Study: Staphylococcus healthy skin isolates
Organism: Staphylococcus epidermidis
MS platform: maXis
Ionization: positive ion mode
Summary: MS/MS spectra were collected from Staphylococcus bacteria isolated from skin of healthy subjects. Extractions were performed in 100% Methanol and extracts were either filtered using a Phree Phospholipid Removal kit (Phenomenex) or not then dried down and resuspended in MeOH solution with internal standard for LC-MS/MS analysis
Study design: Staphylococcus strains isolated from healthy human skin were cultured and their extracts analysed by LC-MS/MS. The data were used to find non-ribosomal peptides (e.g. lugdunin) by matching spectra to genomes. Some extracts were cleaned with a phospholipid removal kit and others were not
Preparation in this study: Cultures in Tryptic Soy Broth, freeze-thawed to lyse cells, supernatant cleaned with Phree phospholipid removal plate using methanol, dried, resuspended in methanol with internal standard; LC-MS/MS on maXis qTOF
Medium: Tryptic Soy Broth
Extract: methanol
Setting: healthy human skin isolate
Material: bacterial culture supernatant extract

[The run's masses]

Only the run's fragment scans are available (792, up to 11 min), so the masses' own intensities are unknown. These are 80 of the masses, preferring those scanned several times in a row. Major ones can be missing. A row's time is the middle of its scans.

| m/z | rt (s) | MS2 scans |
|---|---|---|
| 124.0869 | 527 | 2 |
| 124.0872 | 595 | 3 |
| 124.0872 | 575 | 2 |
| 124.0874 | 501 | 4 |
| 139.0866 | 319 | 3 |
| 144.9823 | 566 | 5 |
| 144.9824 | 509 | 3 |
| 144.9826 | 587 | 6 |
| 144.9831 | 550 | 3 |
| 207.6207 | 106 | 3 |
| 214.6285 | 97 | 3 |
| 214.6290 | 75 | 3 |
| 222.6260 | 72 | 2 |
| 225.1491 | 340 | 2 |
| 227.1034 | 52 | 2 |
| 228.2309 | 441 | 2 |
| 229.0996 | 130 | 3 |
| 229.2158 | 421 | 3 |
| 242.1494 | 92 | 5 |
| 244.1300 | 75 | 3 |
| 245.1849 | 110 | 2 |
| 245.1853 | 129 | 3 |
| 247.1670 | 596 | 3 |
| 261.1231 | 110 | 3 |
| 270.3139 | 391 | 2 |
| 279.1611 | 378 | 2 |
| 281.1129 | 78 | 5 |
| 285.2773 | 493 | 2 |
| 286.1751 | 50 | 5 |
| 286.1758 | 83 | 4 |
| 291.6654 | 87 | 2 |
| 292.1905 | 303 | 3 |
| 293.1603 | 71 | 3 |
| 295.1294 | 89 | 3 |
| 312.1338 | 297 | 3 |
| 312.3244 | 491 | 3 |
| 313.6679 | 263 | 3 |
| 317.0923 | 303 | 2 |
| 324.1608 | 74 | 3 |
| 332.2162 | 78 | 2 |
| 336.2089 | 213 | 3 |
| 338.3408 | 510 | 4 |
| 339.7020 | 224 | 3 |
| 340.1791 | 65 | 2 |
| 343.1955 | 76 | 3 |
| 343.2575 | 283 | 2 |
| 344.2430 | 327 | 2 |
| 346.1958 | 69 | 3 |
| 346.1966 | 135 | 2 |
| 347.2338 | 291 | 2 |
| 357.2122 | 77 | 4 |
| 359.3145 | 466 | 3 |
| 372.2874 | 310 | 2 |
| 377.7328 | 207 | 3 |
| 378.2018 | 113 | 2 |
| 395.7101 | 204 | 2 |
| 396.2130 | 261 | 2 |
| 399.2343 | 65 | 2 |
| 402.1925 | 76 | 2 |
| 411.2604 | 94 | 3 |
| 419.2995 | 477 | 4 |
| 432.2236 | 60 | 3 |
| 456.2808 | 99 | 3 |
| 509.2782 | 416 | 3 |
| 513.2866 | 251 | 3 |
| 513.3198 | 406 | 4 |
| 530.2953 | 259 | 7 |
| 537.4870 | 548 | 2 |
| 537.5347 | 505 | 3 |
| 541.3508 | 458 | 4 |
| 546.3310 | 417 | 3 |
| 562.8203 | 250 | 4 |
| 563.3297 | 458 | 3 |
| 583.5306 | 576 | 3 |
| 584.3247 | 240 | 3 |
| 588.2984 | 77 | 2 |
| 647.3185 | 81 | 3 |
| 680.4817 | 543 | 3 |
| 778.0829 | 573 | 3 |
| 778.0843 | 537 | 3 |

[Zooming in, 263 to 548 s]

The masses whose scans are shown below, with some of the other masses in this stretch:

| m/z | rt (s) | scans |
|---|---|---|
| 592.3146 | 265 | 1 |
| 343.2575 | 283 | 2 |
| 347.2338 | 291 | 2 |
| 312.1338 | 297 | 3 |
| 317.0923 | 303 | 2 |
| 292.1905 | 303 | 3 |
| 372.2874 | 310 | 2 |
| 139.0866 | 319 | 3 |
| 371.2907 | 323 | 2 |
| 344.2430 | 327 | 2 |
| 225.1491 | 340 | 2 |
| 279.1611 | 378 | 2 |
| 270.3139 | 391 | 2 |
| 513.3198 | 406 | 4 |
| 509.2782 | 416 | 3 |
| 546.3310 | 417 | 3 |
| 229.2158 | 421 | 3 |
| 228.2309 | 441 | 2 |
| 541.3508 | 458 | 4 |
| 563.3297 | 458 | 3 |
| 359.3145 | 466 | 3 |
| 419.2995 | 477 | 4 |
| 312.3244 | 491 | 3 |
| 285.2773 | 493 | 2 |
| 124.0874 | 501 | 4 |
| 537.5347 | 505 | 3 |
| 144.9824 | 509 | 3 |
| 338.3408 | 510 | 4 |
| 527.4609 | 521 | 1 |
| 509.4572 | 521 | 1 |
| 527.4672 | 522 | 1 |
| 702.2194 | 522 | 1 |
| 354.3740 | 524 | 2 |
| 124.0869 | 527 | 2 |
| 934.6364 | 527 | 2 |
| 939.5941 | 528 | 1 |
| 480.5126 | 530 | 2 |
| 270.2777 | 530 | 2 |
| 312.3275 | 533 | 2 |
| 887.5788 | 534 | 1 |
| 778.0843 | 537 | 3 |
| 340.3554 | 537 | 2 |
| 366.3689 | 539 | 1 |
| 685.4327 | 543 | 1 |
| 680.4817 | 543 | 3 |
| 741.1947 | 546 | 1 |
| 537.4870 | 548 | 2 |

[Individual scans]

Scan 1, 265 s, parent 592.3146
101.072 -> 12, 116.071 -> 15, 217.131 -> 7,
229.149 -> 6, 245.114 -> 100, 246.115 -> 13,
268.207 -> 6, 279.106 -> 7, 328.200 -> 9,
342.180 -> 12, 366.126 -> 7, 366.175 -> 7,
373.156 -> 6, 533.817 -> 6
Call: Fragments with one fitting formula: 116.071 C5H10NO2+, 101.072 C4H9N2O+. No confident formula. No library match.

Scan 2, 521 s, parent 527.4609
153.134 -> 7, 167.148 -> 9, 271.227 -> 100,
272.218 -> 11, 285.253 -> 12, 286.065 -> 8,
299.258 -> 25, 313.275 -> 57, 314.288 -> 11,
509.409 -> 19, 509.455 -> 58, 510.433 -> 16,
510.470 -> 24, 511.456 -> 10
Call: Ion formula probably C32H63O5+. Likely class: Glycerolipids.
Fragment ions:
  m/z 509.455 C32H61O4+ (loss of H2O)
  m/z 313.275 C19H37O3+
  m/z 299.258 C18H35O3+
  m/z 271.227 C16H31O3+

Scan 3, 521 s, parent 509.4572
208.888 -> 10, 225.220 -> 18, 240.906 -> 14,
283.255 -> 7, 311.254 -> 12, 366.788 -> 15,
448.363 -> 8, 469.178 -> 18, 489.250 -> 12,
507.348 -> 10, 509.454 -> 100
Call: Ion formula probably C32H61O4+. Another ion of the same compound would help confirm this.

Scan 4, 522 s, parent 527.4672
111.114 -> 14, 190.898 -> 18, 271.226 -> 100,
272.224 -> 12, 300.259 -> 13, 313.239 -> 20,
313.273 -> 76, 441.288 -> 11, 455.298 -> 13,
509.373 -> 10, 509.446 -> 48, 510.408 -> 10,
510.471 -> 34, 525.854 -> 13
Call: Ion formula probably C32H63O5+.
Fragment ions:
  m/z 313.273 C19H37O3+
  m/z 313.239 C18H33O4+
  m/z 271.226 C16H31O3+

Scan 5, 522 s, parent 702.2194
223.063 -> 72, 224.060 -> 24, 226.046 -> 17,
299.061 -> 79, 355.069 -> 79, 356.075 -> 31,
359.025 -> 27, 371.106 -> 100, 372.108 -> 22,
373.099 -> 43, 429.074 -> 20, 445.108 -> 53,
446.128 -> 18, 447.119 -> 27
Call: Likely siloxane background ion. A better scan would help confirm this.

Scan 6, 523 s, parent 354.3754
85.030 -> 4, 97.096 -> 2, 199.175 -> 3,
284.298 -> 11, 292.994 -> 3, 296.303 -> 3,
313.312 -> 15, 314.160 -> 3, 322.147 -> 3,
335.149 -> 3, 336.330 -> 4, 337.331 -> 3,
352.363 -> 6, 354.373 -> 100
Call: Ion formula probably C23H48NO+. A better scan would help confirm this.

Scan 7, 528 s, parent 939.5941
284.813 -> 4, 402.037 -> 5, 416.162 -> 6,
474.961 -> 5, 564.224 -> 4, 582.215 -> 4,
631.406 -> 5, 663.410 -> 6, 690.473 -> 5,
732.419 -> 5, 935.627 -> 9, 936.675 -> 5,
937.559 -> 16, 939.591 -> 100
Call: Ion formula probably C56H84NaO10+. Another ion of the same compound would help confirm this.

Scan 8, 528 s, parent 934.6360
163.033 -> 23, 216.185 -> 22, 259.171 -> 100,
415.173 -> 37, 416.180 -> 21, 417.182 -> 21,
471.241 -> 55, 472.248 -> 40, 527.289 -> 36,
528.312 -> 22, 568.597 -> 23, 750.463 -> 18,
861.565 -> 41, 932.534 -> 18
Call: Ion formula probably C56H88NO10+. A better scan would help confirm this.
Fragment ions:
  m/z 750.463 C44H64NO9+ (loss of C12H24O)
  m/z 568.597 C37H78NO2+
  m/z 527.289 C27H43O10+
  m/z 471.241 C27H35O7+
  m/z 417.182 C30H25O2+
  m/z 259.171 C17H23O2+

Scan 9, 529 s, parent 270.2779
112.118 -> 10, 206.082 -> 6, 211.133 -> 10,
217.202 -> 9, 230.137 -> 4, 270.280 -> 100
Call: Ion formula probably C17H36NO+. A better scan would help confirm this.

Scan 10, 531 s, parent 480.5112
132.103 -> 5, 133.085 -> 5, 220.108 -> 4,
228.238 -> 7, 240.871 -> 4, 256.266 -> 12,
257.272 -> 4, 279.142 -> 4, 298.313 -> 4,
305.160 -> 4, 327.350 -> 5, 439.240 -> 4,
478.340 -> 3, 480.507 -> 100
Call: Ion formula probably C32H66NO+. A better scan would help confirm this.

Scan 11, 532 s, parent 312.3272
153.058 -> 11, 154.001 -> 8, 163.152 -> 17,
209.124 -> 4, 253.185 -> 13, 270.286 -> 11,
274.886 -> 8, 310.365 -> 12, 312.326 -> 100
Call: Ion formula probably C20H42NO+. A better scan would help confirm this.

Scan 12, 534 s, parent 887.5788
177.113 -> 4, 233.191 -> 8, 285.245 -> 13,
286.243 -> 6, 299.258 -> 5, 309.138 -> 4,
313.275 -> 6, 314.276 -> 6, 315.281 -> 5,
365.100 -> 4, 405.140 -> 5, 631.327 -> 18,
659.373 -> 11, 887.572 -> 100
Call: No confident formula. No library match.

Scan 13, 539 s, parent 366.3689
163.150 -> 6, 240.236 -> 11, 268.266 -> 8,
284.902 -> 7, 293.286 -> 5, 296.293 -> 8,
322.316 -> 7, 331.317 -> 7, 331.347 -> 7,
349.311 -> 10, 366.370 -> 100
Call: Ion formula probably C24H48NO+. A better scan would help confirm this.

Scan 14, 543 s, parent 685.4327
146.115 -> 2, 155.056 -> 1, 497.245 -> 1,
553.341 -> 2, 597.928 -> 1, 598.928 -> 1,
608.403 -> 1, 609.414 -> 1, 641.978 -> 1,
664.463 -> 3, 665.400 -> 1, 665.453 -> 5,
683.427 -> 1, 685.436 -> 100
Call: Ion formula probably C42H63NaO4P+. Another ion of the same compound would help confirm this.

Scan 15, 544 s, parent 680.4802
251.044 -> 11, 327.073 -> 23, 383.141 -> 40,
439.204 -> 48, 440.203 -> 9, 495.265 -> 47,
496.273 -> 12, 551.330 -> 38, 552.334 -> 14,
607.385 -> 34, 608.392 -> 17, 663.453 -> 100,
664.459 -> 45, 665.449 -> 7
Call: [M+NH4]+ of C42H63O4P, probably Tris(2,4-di-tert-butylphenyl)phosphate, CC(C)(C)c1ccc(OP(=O)(Oc2ccc(C(C)(C)C)cc2C(C)(C)C)Oc2ccc(C(C)(C)C)cc2C(C)(C)C)c(C(C)(C)C)c1. Likely class: Organic phosphoric acids and derivatives.
Candidates for C42H63O4P [M+NH4]+, with the chance of each:
  83% Tris(2,4-di-tert-butylphenyl)phosphate, CC(C)(C)c1ccc(OP(=O)(Oc2ccc(C(C)(C)C)cc2C(C)(C)C)Oc2ccc(C(C)(C)C)cc2C(C)(C)C)c(C(C)(C)C)c1
  17% something else
Fragment ions:
  m/z 663.453 C42H64O4P+ (loss of NH3)
  m/z 608.392 C37H55NO4P+ (loss of C5H12)
  m/z 607.385 C38H56O4P+ (loss of C4H11N)
  m/z 551.330 C34H48O4P+ (loss of C8H19N)
  m/z 495.265 C30H40O4P+ (loss of C12H27N)
  m/z 439.204 C26H32O4P+
  m/z 383.141 C22H24O4P+
  m/z 251.044 C12H12O4P+

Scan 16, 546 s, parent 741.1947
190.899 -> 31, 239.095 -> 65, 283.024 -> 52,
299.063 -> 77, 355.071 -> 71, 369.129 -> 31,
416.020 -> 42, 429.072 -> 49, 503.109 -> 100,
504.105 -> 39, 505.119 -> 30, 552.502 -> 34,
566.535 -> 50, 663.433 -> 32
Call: Likely siloxane background ion. A better scan would help confirm this.

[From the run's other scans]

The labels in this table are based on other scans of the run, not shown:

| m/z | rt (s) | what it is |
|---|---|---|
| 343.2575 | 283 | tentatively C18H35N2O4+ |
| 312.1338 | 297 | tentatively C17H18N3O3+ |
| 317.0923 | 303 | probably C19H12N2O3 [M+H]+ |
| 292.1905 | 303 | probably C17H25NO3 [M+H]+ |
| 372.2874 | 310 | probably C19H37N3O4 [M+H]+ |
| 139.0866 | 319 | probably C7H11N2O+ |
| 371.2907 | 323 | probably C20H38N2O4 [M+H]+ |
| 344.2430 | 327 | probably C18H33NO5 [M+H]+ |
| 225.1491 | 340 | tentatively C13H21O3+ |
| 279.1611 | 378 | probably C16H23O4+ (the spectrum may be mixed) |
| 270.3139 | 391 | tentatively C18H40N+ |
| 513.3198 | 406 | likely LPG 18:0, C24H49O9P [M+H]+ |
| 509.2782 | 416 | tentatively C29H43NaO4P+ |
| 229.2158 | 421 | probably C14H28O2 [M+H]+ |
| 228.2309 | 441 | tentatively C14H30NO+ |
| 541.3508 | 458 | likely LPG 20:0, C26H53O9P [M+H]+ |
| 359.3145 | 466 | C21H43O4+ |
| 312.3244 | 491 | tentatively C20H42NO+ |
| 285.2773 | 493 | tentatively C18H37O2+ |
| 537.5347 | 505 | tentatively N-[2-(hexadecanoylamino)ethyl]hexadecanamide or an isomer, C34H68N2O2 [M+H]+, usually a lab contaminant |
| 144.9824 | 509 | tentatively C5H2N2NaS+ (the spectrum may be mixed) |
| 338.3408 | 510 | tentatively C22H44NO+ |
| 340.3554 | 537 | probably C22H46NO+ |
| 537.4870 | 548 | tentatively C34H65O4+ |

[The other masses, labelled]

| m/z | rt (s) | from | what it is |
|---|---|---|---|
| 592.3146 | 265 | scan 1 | unlabelled |
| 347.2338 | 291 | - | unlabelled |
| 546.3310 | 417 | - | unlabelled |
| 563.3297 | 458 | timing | probably [M+Na]+ of the molecule that gives 541.3508 (likely LPG 20:0) |
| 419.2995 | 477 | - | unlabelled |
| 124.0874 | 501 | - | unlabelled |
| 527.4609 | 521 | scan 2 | tentatively C32H63O5+ |
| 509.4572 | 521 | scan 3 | tentatively C32H61O4+ |
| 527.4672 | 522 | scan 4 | tentatively C32H63O5+ |
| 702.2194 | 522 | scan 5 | probably a siloxane background ion |
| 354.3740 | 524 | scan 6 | tentatively C23H48NO+ |
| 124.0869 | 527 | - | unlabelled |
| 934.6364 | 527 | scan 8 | tentatively C56H88NO10+ |
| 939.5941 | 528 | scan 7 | tentatively C56H84NaO10+ |
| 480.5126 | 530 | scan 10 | tentatively C32H66NO+ |
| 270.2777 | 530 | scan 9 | tentatively C17H36NO+ |
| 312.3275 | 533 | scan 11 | tentatively C20H42NO+ |
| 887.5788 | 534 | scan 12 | unlabelled |
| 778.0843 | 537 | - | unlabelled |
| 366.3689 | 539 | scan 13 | tentatively C24H48NO+ |
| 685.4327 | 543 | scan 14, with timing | probably [M+Na]+ of the molecule that gives 680.4817 (likely Tris(2,4-di-tert-butylphenyl)phosphate), usually a lab contaminant |
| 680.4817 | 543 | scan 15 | likely Tris(2,4-di-tert-butylphenyl)phosphate, C42H63O4P [M+NH4]+, usually a lab contaminant |
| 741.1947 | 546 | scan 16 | probably a siloxane background ion |

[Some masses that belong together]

- At 458 s, 2 masses probably come from one molecule, likely LPG 20:0 (C26H53O9P): 541.3508 [M+H]+ and 563.3297 [M+Na]+.
- At 543 s, 2 masses probably come from one molecule, likely Tris(2,4-di-tert-butylphenyl)phosphate (C42H63O4P), usually a lab contaminant: 680.4817 [M+NH4]+ and 685.4327 [M+Na]+.